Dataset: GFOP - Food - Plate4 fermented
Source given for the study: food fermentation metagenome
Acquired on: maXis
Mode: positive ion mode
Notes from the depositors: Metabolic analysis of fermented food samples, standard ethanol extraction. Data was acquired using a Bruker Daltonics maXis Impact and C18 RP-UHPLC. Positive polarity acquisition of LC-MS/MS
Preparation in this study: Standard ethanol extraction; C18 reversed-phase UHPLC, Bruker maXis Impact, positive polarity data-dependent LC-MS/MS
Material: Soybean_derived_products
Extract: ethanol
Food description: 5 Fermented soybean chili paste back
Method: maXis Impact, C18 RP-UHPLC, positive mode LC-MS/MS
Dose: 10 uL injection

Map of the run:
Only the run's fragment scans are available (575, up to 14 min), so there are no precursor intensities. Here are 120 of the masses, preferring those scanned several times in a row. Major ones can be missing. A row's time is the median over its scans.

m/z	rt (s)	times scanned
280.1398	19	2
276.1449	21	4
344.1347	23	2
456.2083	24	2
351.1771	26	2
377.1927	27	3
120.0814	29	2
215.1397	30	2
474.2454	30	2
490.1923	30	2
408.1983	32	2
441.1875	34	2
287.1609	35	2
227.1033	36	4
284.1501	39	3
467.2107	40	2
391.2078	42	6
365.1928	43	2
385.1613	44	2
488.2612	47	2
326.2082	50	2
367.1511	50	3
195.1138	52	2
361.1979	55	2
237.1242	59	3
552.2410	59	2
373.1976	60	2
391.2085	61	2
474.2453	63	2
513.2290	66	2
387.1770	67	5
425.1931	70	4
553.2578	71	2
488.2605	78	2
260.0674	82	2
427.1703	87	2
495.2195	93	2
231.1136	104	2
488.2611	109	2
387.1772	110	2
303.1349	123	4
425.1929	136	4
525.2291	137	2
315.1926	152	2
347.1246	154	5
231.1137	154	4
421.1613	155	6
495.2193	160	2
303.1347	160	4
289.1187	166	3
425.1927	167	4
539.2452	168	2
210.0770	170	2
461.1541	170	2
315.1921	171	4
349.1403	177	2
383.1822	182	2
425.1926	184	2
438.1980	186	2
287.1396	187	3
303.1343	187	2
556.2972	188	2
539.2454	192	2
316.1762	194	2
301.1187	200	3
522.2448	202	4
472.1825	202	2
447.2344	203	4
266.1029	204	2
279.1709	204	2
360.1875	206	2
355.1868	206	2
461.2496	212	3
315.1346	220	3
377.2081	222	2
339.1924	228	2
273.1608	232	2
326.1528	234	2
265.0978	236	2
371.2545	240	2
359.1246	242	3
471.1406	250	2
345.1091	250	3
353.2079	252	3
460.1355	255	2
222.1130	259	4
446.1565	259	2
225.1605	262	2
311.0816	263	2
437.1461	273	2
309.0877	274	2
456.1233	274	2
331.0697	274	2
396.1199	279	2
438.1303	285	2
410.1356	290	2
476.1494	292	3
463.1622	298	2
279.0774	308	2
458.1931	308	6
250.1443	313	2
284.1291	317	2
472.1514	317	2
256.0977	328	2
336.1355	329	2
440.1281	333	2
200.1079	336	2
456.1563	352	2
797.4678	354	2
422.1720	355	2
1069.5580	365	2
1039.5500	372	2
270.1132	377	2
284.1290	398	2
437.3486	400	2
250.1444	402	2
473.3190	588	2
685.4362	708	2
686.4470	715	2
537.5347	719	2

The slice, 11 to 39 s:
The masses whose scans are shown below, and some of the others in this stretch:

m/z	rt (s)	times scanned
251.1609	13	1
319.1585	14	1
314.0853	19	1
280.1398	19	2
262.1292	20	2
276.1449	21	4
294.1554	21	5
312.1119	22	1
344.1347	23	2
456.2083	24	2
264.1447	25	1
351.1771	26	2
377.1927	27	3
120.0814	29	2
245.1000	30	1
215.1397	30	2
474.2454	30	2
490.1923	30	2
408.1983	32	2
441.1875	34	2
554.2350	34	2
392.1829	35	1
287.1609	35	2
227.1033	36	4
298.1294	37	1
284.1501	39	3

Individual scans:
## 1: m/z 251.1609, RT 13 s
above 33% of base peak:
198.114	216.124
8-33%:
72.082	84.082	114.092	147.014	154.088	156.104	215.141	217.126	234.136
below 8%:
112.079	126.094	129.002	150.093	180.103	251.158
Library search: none. Candidate ion formulas, none certain: C10H23N2O5+, score 0.69. If C10H23N2O5+: assigned ions: 216.124 C10H18NO4+, 198.114 C10H16NO3+, 180.103 C10H14NO2+, 114.092 C6H12NO+, 72.082 C4H10N+. Losses from the precursor: H2O + NH3 to 216.124.

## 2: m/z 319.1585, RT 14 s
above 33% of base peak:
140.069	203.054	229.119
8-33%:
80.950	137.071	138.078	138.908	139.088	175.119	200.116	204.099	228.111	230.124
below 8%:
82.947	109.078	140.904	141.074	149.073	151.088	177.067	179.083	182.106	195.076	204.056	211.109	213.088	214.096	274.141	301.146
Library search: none. No confident formula. Small ions: 137.071 C7H9N2O+.

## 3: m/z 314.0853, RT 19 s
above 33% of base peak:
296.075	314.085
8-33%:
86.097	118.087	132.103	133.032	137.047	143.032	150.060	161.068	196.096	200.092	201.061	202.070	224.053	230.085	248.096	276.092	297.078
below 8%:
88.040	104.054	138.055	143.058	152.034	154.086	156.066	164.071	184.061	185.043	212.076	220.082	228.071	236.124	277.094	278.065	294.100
Tentative composition C11H17NNaO8+. Confidence 0.65.
Structure candidates for C11H17NO8 [M+Na]+, most likely first:
  N-Fructosyl pyroglutamate, O=C(O)C1CCC(=O)N1CC1(O)OC(CO)C(O)C1O, p=0.08
  O=C(O)C1CCC(=O)N1CC1(O)OCC(O)C(O)C1O, p=0.06
  O=CC(OC(=O)C1CCC(=O)N1)C(O)C(O)C(O)CO (in silico), p=0.03
  something else, p=0.83
Peak formulas, by exact mass:
  m/z 86.097 C5H12N+
  m/z 88.040 C3H6NO2+
  m/z 118.087 C5H12NO2+
  m/z 132.103 C6H14NO2+
  m/z 137.047 C7H7NO2+•
  m/z 138.055 C7H8NO2+
  m/z 143.032 C4H8NaO4+
  m/z 154.086 C8H12NO2+
  m/z 156.066 C7H10NO3+
  m/z 164.071 C9H10NO2+
  m/z 184.061 C8H10NO4+
  m/z 185.043 C6H10NaO5+
  m/z 196.096 C8H15NNaO3+
  m/z 200.092 C9H14NO4+
  m/z 201.061 C5H13O8+
  m/z 202.070 C6H13NNaO5+
  m/z 220.082 C8H14NO6+ (loss of C3H3NaO2)
  m/z 296.075 C11H15NNaO7+ (loss of H2O)
  m/z 314.085 precursor

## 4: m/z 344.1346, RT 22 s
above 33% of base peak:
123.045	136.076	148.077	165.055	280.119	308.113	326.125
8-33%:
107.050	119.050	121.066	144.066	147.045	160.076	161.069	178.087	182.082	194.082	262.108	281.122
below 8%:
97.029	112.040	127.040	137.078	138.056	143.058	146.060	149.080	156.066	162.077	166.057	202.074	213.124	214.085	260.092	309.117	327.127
[M+H]+ of C15H21NO8; probably N-Fructosyl tyrosine, O=C(O)C(Cc1ccc(O)cc1)NCC1(O)OC(CO)C(O)C1O or a near isomer. Confidence 0.81.
Structure candidates for C15H21NO8 [M+H]+, most likely first:
  N-(1-deoxy-fructopyranos-1-yl)-tyrosine betaine, O=C(O)C(Cc1ccc(O)cc1)NCC1(O)OCC(O)C(O)C1O, p=0.16
  N-Fructosyl tyrosine, O=C(O)C(Cc1ccc(O)cc1)NCC1(O)OC(CO)C(O)C1O, p=0.16
  O=C(O)C(Cc1ccc(O)cc1)NCC(=O)C(O)C(O)C(O)CO, p=0.04
  something else, p=0.64
Peak formulas, by exact mass:
  m/z 97.029 C5H5O2+
  m/z 107.050 C7H7O+
  m/z 112.040 C5H6NO2+
  m/z 119.050 C8H7O+
  m/z 121.066 C8H9O+
  m/z 123.045 C7H7O2+
  m/z 127.040 C6H7O3+
  m/z 136.076 C8H10NO+
  m/z 138.056 C7H8NO2+
  m/z 144.066 C6H10NO3+
  m/z 146.060 C9H8NO+
  m/z 147.045 C9H7O2+
  m/z 148.077 C9H10NO+
  m/z 156.066 C7H10NO3+
  m/z 160.076 C10H10NO+
  m/z 162.077 C6H12NO4+
  m/z 165.055 C9H9O3+
  m/z 178.087 C10H12NO2+
  m/z 182.082 C9H12NO3+
  m/z 194.082 C10H12NO3+
  m/z 260.092 C14H14NO4+
  m/z 262.108 C14H16NO4+
  m/z 280.119 C14H18NO5+ (loss of CH2O2 + H2O)
  m/z 308.113 C15H18NO6+ (loss of 2 H2O)
  m/z 326.125 C15H20NO7+ (loss of H2O)

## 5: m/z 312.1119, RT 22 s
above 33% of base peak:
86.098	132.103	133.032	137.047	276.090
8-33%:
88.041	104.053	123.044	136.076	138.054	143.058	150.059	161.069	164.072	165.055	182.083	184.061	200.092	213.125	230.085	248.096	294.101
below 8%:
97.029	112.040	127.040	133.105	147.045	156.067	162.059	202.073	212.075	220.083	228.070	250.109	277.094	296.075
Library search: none. No confident formula. Losses from the precursor: H2O to 294.101, 2 H2O to 276.090, CH2O2 + H2O to 248.096, C6H10O5 to 150.059. Small ions: 156.067 C7H10NO3+, 136.076 C8H10NO+, 132.103 C6H14NO2+, 127.040 C6H7O3+, 123.044 C7H7O2+, 97.029 C5H5O2+. Often a marker: 136.076 (tyrosine immonium); isomers are possible.

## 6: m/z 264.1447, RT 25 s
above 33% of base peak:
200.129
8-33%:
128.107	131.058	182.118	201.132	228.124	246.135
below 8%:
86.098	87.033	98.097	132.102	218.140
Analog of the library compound (CC(C)(C)C(N)C(=O)OCC(=O)C(O)C(O)C(O)CO); mass difference -30.0106, -CH2O. So [M+H]+ of C11H21NO6. The formula is firmer than the structure.
Peak formulas, by exact mass:
  m/z 86.098 C5H12N+
  m/z 98.097 C6H12N+
  m/z 128.107 C7H14NO+
  m/z 132.102 C6H14NO2+
  m/z 182.118 C10H16NO2+
  m/z 200.129 C10H18NO3+ (loss of CH2O2 + H2O)
  m/z 218.140 C10H20NO4+ (loss of CH2O2)
  m/z 228.124 C11H18NO4+ (loss of 2 H2O)
  m/z 246.135 C11H20NO5+ (loss of H2O)

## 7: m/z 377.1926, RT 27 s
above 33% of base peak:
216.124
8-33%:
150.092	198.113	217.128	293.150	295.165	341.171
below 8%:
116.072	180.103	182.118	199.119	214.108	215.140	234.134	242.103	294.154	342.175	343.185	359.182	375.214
Likely formula C16H28N2O8 ([M+H]+, ion C16H29N2O8+). Confidence 0.97.
Structure candidates for C16H28N2O8 [M+H]+, most likely first:
  CC(C)C(NCC(=O)C(O)C(O)C(O)CO)C(=O)N1CCCC1C(=O)O (in silico), p=0.14
  something else, p=0.86
Peak formulas, by exact mass:
  m/z 116.072 C5H10NO2+
  m/z 150.092 C9H12NO+
  m/z 180.103 C10H14NO2+
  m/z 182.118 C10H16NO2+
  m/z 198.113 C10H16NO3+
  m/z 214.108 C10H16NO4+
  m/z 215.140 C10H19N2O3+
  m/z 216.124 C10H18NO4+
  m/z 234.134 C10H20NO5+
  m/z 242.103 C11H16NO5+
  m/z 293.150 C15H21N2O4+
  m/z 295.165 C15H23N2O4+
  m/z 341.171 C16H25N2O6+ (loss of 2 H2O)
  m/z 359.182 C16H27N2O7+ (loss of H2O)

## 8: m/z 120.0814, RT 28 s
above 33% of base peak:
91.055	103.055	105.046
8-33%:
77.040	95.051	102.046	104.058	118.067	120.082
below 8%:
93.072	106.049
The ion is C8H10N+. Another ion of the same compound would help confirm this. Confidence 0.90.
Peak formulas, by exact mass:
  m/z 91.055 C7H7+ (loss of CH3N)
  m/z 102.046 C8H6+•
  m/z 103.055 C8H7+ (loss of NH3)
  m/z 120.082 precursor

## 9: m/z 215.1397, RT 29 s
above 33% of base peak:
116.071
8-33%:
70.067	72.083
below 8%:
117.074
Tentative composition C10H19N2O3+. This spectrum alone may not be enough to confirm it. Confidence 0.74.
Peak formulas, by exact mass:
  m/z 116.071 C5H10NO2+ (loss of C5H9NO)

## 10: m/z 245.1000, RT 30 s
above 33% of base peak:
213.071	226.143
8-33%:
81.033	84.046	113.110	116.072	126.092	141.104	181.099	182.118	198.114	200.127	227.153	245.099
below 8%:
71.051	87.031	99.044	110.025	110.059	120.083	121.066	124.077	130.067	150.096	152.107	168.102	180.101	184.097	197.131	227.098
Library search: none. No confident formula. Small ions: 126.092 C7H12NO+, 121.066 C8H9O+, 110.025 C5H4NO2+.

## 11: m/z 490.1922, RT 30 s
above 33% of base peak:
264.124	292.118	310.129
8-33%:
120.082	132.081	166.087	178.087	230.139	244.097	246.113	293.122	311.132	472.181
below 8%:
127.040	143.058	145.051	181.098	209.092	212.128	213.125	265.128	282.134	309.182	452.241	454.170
Likely formula C21H31NO12 ([M+H]+, ion C21H32NO12+). Confidence 0.98.
Structure candidates for C21H31NO12 [M+H]+, most likely first:
  O=C(O)C(Cc1ccccc1)NCC1(O)OCC(O)C(OC2OC(CO)C(O)C(O)C2O)C1O, p=0.24
  O=C(O)C(Cc1ccccc1)NCC1(O)OC(CO)C(OC2OC(CO)C(O)C(O)C2O)C1O (in silico), p=0.06
  something else, p=0.70
Peak formulas, by exact mass:
  m/z 120.082 C8H10N+
  m/z 127.040 C6H7O3+
  m/z 132.081 C9H10N+
  m/z 166.087 C9H12NO2+
  m/z 178.087 C10H12NO2+
  m/z 212.128 C11H18NO3+
  m/z 230.139 C11H20NO4+
  m/z 244.097 C14H14NO3+
  m/z 246.113 C14H16NO3+
  m/z 264.124 C14H18NO4+
  m/z 282.134 C14H20NO5+
  m/z 292.118 C15H18NO5+
  m/z 310.129 C15H20NO6+
  m/z 472.181 C21H30NO11+ (loss of H2O)

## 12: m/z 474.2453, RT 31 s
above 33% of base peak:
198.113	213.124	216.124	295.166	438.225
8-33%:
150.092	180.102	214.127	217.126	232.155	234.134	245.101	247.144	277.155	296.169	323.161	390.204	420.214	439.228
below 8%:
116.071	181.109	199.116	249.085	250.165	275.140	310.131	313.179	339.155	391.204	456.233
Likely formula C21H35N3O9 ([M+H]+, ion C21H36N3O9+). Confidence 0.95.
Structure candidates for C21H35N3O9 [M+H]+, most likely first:
  CC(C)C(NCC(=O)C(O)C(O)C(O)CO)C(=O)N1CCCC1C(=O)N1CCCC1C(=O)O (in silico), p=0.21
  something else, p=0.79
Peak formulas, by exact mass:
  m/z 116.071 C5H10NO2+
  m/z 150.092 C9H12NO+
  m/z 180.102 C10H14NO2+
  m/z 181.109 C7H17O5+
  m/z 198.113 C10H16NO3+
  m/z 213.124 C10H17N2O3+
  m/z 216.124 C10H18NO4+
  m/z 232.155 C11H22NO4+
  m/z 234.134 C10H20NO5+
  m/z 250.165 C11H24NO5+
  m/z 277.155 C15H21N2O3+
  m/z 295.166 C15H23N2O4+
  m/z 310.131 C15H20NO6+
  m/z 323.161 C16H23N2O5+
  m/z 339.155 C16H23N2O6+
  m/z 390.204 C20H28N3O5+
  m/z 420.214 C21H30N3O6+ (loss of 3 H2O)
  m/z 438.225 C21H32N3O7+ (loss of 2 H2O)

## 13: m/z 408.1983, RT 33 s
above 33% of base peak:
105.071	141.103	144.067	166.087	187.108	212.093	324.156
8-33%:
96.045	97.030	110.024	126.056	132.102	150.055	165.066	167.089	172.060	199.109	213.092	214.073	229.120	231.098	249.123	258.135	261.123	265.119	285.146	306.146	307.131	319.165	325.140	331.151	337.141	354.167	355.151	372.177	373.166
Likely formula C16H29N3O9 ([M+H]+, ion C16H30N3O9+). Confidence 0.77.
Peak formulas, by exact mass:
  m/z 96.045 C5H6NO+
  m/z 105.071 C8H9+
  m/z 110.024 C5H4NO2+
  m/z 126.056 C6H8NO2+
  m/z 132.102 C6H14NO2+
  m/z 141.103 C7H13N2O+
  m/z 144.067 C6H10NO3+
  m/z 150.055 C8H8NO2+
  m/z 165.066 C8H9N2O2+
  m/z 166.087 C9H12NO2+
  m/z 187.108 C8H15N2O3+
  m/z 199.109 C9H15N2O3+
  m/z 212.093 C10H14NO4+
  m/z 213.092 C14H13O2+
  m/z 214.073 C9H12NO5+
  m/z 231.098 C9H15N2O5+
  m/z 258.135 C12H20NO5+
  m/z 265.119 C13H17N2O4+
  m/z 285.146 C13H21N2O5+
  m/z 306.146 C15H20N3O4+
  m/z 307.131 C15H19N2O5+
  m/z 324.156 C15H22N3O5+
  m/z 325.140 C15H21N2O6+
  m/z 331.151 C14H23N2O7+ (loss of C2H7NO2)
  m/z 337.141 C16H21N2O6+
  m/z 354.167 C16H24N3O6+ (loss of 3 H2O)
  m/z 355.151 C16H23N2O7+ (loss of 2 H2O + NH3)
  m/z 372.177 C16H26N3O7+ (loss of 2 H2O)

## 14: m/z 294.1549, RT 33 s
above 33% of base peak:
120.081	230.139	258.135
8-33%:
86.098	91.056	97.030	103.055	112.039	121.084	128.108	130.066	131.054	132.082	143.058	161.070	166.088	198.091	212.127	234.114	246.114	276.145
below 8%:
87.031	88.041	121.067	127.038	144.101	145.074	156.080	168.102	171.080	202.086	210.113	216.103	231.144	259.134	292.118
Tentative composition C12H24NO7+. Confidence 0.63.
Peak formulas, by exact mass:
  m/z 97.030 C5H5O2+
  m/z 103.055 C8H7+
  m/z 112.039 C5H6NO2+
  m/z 120.081 C8H10N+
  m/z 128.108 C7H14NO+
  m/z 130.066 C9H8N+
  m/z 132.082 C9H10N+
  m/z 166.088 C9H12NO2+
  m/z 168.102 C9H14NO2+
  m/z 210.113 C11H16NO3+
  m/z 230.139 C11H20NO4+ (loss of CH2O2 + H2O)
  m/z 258.135 C12H20NO5+ (loss of 2 H2O)
  m/z 276.145 C12H22NO6+ (loss of H2O)

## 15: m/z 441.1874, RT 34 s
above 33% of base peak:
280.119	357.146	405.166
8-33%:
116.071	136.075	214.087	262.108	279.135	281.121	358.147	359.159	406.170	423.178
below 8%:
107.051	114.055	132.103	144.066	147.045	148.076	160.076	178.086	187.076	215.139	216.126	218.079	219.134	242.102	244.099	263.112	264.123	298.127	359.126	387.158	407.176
Likely formula C20H28N2O9 ([M+H]+, ion C20H29N2O9+). Confidence 0.95. Class: Carboxylic acids and derivatives.
Structure candidates for C20H28N2O9 [M+H]+, most likely first:
  O=C(CNC(Cc1ccc(O)cc1)C(=O)N1CCCC1C(=O)O)C(O)C(O)C(O)CO (in silico), p=0.07
  O=C(O)C1CCCN1C(=O)C(Cc1ccc(O)cc1)NCC1(O)OC(CO)C(O)C1O (in silico), p=0.06
  something else, p=0.87
Peak formulas, by exact mass:
  m/z 107.051 C7H7O+
  m/z 114.055 C5H8NO2+
  m/z 116.071 C5H10NO2+
  m/z 132.103 C6H14NO2+
  m/z 136.075 C8H10NO+
  m/z 144.066 C6H10NO3+
  m/z 147.045 C9H7O2+
  m/z 148.076 C9H10NO+
  m/z 160.076 C10H10NO+
  m/z 178.086 C10H12NO2+
  m/z 187.076 C12H11O2+
  m/z 214.087 C13H12NO2+
  m/z 219.134 C9H19N2O4+
  m/z 244.099 C14H14NO3+
  m/z 262.108 C14H16NO4+
  m/z 279.135 C14H19N2O4+
  m/z 280.119 C14H18NO5+
  m/z 357.146 C19H21N2O5+
  m/z 359.126 C18H19N2O6+
  m/z 387.158 C20H23N2O6+ (loss of 3 H2O)
  m/z 405.166 C20H25N2O7+ (loss of 2 H2O)
  m/z 423.178 C20H27N2O8+ (loss of H2O)

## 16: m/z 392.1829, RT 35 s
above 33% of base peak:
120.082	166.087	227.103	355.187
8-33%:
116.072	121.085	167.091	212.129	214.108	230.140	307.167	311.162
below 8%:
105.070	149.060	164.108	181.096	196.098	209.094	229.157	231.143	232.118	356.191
Likely formula C19H25N3O6 ([M+H]+, ion C19H26N3O6+). Confidence 0.97.
Structure candidates for C19H25N3O6 [M+H]+, most likely first:
  Glu-Phe-Pro, NC(CCC(=O)O)C(=O)NC(Cc1ccccc1)C(=O)N1CCCC1C(=O)O, p=0.21
  something else, p=0.79
Peak formulas, by exact mass:
  m/z 105.070 C8H9+
  m/z 116.072 C5H10NO2+
  m/z 120.082 C8H10N+
  m/z 149.060 C9H9O2+
  m/z 164.108 C10H14NO+
  m/z 166.087 C9H12NO2+
  m/z 196.098 C10H14NO3+
  m/z 212.129 C11H18NO3+
  m/z 214.108 C10H16NO4+
  m/z 227.103 C10H15N2O4+
  m/z 230.140 C11H20NO4+
  m/z 232.118 C10H18NO5+
  m/z 307.167 C16H23N2O4+ (loss of C3H3NO2)
  m/z 311.162 C15H23N2O5+ (loss of C4H3NO)

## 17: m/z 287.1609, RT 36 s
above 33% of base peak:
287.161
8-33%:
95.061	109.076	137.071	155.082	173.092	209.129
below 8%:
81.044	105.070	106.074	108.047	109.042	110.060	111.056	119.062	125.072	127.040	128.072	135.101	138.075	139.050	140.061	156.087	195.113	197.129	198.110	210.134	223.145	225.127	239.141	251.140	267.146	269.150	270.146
Level 4: C13H22N2O5 | [M+H]+.
Peak formulas, by exact mass:
  m/z 81.044 C4H5N2+
  m/z 95.061 C5H7N2+
  m/z 105.070 C8H9+
  m/z 109.076 C6H9N2+
  m/z 110.060 C6H8NO+
  m/z 111.056 C5H7N2O+
  m/z 119.062 C7H7N2+
  m/z 125.072 C6H9N2O+
  m/z 137.071 C7H9N2O+
  m/z 155.082 C7H11N2O2+
  m/z 173.092 C7H13N2O3+
  m/z 197.129 C10H17N2O2+ (loss of C3H6O3)
  m/z 209.129 C11H17N2O2+ (loss of C2H6O3)
  m/z 223.145 C12H19N2O2+ (loss of CH2O2 + H2O)
  m/z 239.141 C12H19N2O3+ (loss of CH4O2)
  m/z 251.140 C13H19N2O3+ (loss of 2 H2O)
  m/z 269.150 C13H21N2O4+ (loss of H2O)
  m/z 287.161 precursor

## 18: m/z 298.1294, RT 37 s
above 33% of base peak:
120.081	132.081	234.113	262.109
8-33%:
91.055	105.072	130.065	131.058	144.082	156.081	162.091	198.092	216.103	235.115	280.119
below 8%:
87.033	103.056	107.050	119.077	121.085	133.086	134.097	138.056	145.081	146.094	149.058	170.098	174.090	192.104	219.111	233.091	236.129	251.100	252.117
Likely formula C14H19NO6 ([M+H]+, ion C14H20NO6+). Confidence 0.98.
Structure candidates for C14H19NO6 [M+H]+, most likely first:
  O=C(O)C(Cc1ccccc1)NCC1(O)OCC(O)C1O, p=0.28
  O=CC(NC(Cc1ccccc1)C(=O)O)C(O)C(O)CO (in silico), p=0.05
  O=C(O)C(Cc1ccccc1)N=CC(O)C(O)C(O)CO (in silico), p=0.03
  something else, p=0.64
Peak formulas, by exact mass:
  m/z 91.055 C7H7+
  m/z 107.050 C7H7O+
  m/z 120.081 C8H10N+
  m/z 132.081 C9H10N+
  m/z 134.097 C9H12N+
  m/z 138.056 C7H8NO2+
  m/z 144.082 C10H10N+
  m/z 156.081 C11H10N+
  m/z 162.091 C10H12NO+
  m/z 170.098 C12H12N+
  m/z 198.092 C13H12NO+
  m/z 216.103 C13H14NO2+
  m/z 234.113 C13H16NO3+ (loss of CH2O2 + H2O)
  m/z 236.129 C13H18NO3+ (loss of CH2O3)
  m/z 262.109 C14H16NO4+ (loss of 2 H2O)
  m/z 280.119 C14H18NO5+ (loss of H2O)

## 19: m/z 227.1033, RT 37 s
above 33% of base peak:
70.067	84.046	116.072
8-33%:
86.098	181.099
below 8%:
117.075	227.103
The ion is C10H15N2O4+. A better scan would help confirm this. Much of the strong signal is not assigned to this ion.

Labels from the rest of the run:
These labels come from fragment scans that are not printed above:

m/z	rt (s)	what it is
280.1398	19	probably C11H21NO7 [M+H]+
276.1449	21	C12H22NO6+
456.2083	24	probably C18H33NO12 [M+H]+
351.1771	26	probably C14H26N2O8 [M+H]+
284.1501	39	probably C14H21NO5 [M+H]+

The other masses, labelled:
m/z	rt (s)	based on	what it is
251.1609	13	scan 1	unassigned
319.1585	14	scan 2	unassigned
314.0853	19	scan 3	tentatively C11H17NNaO8+
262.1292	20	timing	probably [M+H-H2O]+ of the molecule that gives 280.1398 (C11H21NO7)
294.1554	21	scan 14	tentatively C12H24NO7+
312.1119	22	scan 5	unassigned
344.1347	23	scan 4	likely N-Fructosyl tyrosine or an isomer, C15H21NO8 [M+H]+
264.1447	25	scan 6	probably C11H21NO6 [M+H]+
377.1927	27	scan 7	probably C16H28N2O8 [M+H]+
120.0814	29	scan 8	probably C8H10N+
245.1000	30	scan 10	unassigned
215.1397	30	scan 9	tentatively C10H19N2O3+
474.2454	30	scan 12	probably C21H35N3O9 [M+H]+
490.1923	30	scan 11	probably C21H31NO12 [M+H]+
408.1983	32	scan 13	probably C16H29N3O9 [M+H]+
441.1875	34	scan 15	probably C20H28N2O9 [M+H]+
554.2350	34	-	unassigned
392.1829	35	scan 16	probably C19H25N3O6 [M+H]+
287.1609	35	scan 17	probably C13H22N2O5 [M+H]+
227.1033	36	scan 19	probably C10H15N2O4+ (the spectrum may be mixed)
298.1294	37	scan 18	probably C14H19NO6 [M+H]+

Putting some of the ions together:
- At 19 s, 2 masses probably come from one molecule, C11H21NO7: 280.1398 [M+H]+ and 262.1292 [M+H-H2O]+.